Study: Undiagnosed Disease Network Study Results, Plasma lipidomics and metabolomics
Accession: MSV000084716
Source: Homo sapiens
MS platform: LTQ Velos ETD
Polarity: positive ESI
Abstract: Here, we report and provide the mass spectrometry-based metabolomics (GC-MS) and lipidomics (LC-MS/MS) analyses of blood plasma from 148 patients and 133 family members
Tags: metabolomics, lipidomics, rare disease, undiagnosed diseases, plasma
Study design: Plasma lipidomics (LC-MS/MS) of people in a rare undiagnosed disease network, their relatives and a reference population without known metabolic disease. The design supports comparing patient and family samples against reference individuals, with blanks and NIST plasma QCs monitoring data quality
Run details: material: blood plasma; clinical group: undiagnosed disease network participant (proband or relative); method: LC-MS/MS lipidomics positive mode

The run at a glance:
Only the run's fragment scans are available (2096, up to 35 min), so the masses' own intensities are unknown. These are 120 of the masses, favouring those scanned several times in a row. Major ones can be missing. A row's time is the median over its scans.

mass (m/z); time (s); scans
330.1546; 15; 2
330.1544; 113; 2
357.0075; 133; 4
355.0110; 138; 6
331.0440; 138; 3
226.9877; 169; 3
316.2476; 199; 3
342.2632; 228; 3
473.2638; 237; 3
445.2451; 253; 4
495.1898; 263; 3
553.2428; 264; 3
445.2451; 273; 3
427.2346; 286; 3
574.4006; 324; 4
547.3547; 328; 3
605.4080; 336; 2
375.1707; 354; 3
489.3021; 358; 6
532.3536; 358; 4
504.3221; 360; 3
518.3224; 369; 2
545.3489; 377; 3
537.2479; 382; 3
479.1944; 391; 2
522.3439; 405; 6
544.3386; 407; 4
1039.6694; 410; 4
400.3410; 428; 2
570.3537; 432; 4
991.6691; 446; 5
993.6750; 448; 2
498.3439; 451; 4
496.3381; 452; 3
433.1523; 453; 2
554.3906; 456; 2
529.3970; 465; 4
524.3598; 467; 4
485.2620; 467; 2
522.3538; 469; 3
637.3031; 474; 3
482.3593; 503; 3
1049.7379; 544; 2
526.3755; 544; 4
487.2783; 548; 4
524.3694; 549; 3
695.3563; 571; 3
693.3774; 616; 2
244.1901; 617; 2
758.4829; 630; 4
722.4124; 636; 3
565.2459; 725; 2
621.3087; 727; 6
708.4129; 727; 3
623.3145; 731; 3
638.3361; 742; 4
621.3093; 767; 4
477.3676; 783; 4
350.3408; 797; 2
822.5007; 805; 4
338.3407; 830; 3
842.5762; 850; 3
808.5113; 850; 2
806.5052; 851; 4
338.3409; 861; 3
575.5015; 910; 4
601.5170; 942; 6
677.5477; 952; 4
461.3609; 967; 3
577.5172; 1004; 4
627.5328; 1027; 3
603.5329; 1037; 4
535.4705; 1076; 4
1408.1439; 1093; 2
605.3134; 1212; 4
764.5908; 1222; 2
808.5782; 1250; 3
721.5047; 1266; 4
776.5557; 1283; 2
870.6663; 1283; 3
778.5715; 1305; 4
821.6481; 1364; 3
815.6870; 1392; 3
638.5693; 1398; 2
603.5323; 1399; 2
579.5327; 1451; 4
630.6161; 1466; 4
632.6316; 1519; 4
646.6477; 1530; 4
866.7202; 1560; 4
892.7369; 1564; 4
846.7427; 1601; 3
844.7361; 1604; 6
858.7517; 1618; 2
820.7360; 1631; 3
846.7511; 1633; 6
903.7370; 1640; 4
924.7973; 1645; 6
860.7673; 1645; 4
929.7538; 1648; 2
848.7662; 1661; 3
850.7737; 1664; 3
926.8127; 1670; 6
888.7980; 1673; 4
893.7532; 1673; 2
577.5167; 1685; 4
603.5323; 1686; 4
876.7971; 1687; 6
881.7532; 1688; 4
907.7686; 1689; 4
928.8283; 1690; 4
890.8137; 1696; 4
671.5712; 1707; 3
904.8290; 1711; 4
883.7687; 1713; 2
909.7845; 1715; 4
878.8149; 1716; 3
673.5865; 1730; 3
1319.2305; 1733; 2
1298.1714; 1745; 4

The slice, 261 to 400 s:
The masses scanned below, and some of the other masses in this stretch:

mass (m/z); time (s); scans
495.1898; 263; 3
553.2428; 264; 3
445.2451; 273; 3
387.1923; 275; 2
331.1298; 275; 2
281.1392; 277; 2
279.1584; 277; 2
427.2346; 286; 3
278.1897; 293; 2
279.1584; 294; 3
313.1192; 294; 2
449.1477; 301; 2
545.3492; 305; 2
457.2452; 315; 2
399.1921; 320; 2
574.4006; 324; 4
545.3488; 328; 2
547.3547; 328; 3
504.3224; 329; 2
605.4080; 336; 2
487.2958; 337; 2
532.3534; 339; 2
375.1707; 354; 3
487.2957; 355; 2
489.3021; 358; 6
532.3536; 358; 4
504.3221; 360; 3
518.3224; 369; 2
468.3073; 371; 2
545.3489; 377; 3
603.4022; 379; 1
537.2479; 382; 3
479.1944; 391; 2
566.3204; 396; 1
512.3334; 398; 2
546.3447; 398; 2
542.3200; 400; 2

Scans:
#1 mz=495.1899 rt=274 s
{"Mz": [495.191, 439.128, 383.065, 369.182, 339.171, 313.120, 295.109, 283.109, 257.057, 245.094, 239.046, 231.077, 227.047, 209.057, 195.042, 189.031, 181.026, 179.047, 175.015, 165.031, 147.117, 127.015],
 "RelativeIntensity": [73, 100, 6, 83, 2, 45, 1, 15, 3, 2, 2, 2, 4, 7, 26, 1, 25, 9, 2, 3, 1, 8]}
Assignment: Neutral losses: C4H8 to 439.128. Ranked ion formulas (unconfirmed): C21H37O9P2+, score 0.55. Top candidate: [M+H]+ of C21H36O9P2. Assuming C21H37O9P2+: assigned ions: 439.128 C17H29O9P2+, 383.065 C13H21O9P2+, 369.182 C19H30O5P+, 313.120 C15H22O5P+, 283.109 C14H20O4P+, 227.047 C10H12O4P+, 209.057 C7H14O5P+, 195.042 C6H12O5P+, 181.026 C5H10O5P+, 179.047 C6H12O4P+, 127.015 C2H8O4P+. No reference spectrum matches.

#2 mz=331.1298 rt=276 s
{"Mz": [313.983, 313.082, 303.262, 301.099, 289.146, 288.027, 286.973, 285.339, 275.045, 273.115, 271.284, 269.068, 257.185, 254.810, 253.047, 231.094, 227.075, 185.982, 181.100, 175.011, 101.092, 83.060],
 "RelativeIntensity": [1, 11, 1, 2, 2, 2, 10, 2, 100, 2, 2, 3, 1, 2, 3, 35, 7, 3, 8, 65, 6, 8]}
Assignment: Ion formula probably C18H15N6O+. May be an in-source fragment. Some main peaks are unassigned, so the spectrum may be mixed.

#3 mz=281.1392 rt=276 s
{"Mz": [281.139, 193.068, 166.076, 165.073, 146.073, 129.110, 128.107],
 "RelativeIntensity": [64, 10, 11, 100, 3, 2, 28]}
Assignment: Likely 2-Methyl-4'-(methylthio)-2-morpholinopropiophenone, CSc1ccc(C(=O)C(C)(C)N2CCOCC2)cc1 (C15H21NO2S, [M+H]+). What was isolated is the M+1 isotope of that ion.

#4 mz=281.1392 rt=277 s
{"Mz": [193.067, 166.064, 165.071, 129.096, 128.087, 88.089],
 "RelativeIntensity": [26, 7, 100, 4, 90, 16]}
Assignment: Ion formula probably C15H22NO2S+. What was isolated is the M+1 isotope of that ion.

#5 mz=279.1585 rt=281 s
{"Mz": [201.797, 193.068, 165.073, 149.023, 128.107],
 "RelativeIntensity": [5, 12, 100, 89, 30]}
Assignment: The ion is C16H23O4+. This scan alone may not settle the call. Some main peaks are unassigned, so the spectrum may be mixed.

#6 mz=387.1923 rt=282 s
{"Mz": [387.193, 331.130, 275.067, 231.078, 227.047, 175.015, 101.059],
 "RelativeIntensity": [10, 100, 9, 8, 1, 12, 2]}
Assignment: Ion formula probably C22H23N6O+. May be an in-source fragment.
Fragment ions:
  331.130 C18H15N6O+
  387.193 C22H23N6O+ (precursor)

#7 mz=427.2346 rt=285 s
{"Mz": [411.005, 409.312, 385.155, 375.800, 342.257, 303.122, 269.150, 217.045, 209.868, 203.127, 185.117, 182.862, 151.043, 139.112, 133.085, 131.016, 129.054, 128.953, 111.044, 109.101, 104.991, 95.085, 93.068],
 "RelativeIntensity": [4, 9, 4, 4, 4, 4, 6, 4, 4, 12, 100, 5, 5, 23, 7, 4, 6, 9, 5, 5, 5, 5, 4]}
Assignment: Low-mass fragments fit 139.112 C9H15O+, 111.044 C6H7O2+. Formula: undetermined. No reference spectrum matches.

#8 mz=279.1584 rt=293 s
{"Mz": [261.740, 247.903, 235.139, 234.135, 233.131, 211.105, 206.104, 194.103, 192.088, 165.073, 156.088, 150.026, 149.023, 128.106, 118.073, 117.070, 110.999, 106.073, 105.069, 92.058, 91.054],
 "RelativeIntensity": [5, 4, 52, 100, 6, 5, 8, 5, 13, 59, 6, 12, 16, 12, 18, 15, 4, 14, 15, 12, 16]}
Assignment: The ion is C16H23O4+. This scan alone may not settle the call.

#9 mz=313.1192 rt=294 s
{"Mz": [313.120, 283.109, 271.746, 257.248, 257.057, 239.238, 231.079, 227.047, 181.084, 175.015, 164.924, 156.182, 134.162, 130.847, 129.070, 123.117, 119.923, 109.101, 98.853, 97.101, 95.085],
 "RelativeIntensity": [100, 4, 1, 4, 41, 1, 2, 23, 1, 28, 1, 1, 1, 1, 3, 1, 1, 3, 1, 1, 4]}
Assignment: Neutral losses: C4H8 to 257.057. Ranked ion formulas (unconfirmed): C15H22O5P+, score 0.56; C16H22ClO4+, score 0.14. Top candidate: [M+H]+ of C15H21O5P. Assuming C15H22O5P+: assigned product ions: 283.109 C14H20O4P+, 257.057 C11H14O5P+, 227.047 C10H12O4P+, 175.015 C6H8O4P+, 129.070 C10H9+, 109.101 C8H13+, 95.085 C7H11+. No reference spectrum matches.

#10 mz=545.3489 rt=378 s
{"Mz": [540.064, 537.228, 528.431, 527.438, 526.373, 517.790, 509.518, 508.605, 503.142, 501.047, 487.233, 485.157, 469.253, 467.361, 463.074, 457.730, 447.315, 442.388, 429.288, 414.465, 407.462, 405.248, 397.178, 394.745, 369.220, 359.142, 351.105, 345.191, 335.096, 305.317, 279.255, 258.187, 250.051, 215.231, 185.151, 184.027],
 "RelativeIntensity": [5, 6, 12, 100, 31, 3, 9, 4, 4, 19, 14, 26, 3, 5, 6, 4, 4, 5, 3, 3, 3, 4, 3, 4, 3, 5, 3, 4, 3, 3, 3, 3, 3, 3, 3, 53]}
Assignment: Ion formula probably C31H50N2O4P+. Another ion of the same compound would help confirm this.

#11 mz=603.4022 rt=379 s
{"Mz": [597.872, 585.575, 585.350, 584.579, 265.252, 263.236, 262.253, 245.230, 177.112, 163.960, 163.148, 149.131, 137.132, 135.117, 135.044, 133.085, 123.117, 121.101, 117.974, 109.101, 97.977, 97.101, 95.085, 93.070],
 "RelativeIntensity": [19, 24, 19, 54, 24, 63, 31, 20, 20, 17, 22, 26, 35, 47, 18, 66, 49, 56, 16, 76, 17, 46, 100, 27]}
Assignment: Ranked ion formulas (unconfirmed): C39H55O5+, score 0.51. Top candidate: [M+H]+ of C39H54O5. Assuming C39H55O5+: fragment formulas: 265.252 C18H33O+, 263.236 C18H31O+, 163.148 C12H19+, 137.132 C10H17+, 135.117 C10H15+, 135.044 C8H7O2+, 123.117 C9H15+, 121.101 C9H13+, 109.101 C8H13+, 97.101 C7H13+, 95.085 C7H11+, 93.070 C7H9+. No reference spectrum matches.

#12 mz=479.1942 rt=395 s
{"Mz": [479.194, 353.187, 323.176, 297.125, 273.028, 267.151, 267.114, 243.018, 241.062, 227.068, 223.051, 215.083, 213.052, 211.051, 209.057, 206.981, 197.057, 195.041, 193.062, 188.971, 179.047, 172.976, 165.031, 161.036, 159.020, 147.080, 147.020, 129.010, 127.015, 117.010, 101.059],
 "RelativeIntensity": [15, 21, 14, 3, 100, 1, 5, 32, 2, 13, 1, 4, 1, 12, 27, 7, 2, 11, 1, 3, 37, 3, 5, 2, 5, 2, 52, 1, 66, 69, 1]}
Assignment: C21H37O8P2+; most likely C21H36O8P2 as [M+H]+. No structure assigned.
Fragment ions:
  127.015 C2H8O4P+
  147.020 C5H8O3P+
  159.020 C6H8O3P+
  165.031 C5H10O4P+
  179.047 C6H12O4P+
  195.041 C6H12O5P+
  206.981 C2H9O7P2+
  209.057 C7H14O5P+
  211.051 C10H12O3P+
  243.018 C6H13O6P2+
  267.114 C14H20O3P+
  273.028 C7H15O7P2+
  323.176 C18H28O3P+
  353.187 C19H30O4P+
  479.194 C21H37O8P2+ (precursor)
Candidates for C21H36O8P2 [M+H]+, with the chance of each:
  COP(=O)(OC)OCC1(CO)COP(Oc2ccc(C(C)(C)C)cc2C(C)(C)C)OC1 (in silico) 0.13
  none of these 0.87

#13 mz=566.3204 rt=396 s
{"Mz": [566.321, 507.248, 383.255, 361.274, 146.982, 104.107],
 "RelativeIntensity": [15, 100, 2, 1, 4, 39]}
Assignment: Probably LPC 20:4, C28H50NO7P, as [M+Na]+.
Fragment ions:
  104.107 C5H14NO+
  146.982 C2H5NaO4P+
  507.248 C25H41NaO7P+
  566.321 C28H50NNaO7P+ (precursor)

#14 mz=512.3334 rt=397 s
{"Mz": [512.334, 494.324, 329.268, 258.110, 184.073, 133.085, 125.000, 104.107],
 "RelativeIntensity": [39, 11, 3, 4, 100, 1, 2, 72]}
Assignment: Tentatively the lipid LPC 16:0;O (C24H50NO8P, [M+H]+).
Fragment ions:
  104.107 C5H14NO+
  184.073 C5H15NO4P+
  258.110 C8H21NO6P+
  494.324 C24H49NO7P+
  512.334 C24H51NO8P+ (precursor)

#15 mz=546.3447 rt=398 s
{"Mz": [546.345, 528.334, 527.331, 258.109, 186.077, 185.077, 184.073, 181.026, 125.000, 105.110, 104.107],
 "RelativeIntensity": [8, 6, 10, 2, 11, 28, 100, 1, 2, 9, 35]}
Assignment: Ion formula probably C28H51NO7P+. What was isolated is the M+2 isotope of that ion.

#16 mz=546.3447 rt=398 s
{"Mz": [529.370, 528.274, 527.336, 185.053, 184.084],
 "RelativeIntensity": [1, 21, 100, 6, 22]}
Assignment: Tentatively the lipid LPC 20:4 (C28H50NO7P, [M+H]+). What was isolated is the M+2 isotope of that ion.

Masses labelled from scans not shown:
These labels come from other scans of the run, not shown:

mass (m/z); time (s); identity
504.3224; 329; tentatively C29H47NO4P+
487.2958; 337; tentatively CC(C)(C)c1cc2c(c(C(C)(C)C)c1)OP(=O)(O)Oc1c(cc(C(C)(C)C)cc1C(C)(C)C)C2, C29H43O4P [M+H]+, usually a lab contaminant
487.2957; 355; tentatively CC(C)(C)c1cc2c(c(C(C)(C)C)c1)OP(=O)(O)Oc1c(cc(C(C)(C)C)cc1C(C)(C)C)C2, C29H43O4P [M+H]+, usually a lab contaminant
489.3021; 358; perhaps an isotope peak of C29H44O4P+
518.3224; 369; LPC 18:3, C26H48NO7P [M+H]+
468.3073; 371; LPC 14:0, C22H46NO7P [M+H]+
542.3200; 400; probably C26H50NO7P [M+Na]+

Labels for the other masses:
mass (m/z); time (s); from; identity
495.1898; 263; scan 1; unlabelled
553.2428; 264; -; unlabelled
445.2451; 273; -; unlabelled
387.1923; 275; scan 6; tentatively C22H23N6O+
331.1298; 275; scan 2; tentatively C18H15N6O+ (the spectrum may be mixed)
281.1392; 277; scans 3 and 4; perhaps an isotope peak of C15H22NO2S+
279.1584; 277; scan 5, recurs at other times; probably C16H23O4+ (the spectrum may be mixed) (perhaps background, or a peak's tail)
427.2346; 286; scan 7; unlabelled
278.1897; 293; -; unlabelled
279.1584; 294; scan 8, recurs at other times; probably C16H23O4+ (perhaps background, or a peak's tail)
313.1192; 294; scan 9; unlabelled
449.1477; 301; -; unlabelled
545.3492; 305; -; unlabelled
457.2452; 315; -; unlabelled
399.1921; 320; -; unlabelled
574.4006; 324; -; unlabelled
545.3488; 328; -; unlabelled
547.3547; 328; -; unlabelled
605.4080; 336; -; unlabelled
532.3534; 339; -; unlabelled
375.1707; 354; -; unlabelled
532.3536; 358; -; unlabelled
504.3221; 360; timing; probably [M+NH4]+ of the molecule that gives 487.2957 (C29H43O4P), usually a lab contaminant
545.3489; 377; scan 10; tentatively C31H50N2O4P+
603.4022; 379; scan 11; unlabelled
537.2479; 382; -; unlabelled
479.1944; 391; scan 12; probably C21H36O8P2 [M+H]+
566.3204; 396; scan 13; likely LPC 20:4, C28H50NO7P [M+Na]+
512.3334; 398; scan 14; tentatively LPC 16:0;O, C24H50NO8P [M+H]+
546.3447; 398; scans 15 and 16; perhaps an isotope peak of C28H51NO7P+

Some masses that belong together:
- At 355 s, 2 masses probably come from one molecule, tentatively CC(C)(C)c1cc2c(c(C(C)(C)C)c1)OP(=O)(O)Oc1c(cc(C(C)(C)C)cc1C(C)(C)C)C2 (C29H43O4P), usually a lab contaminant: 487.2957 [M+H]+ and 504.3221 [M+NH4]+.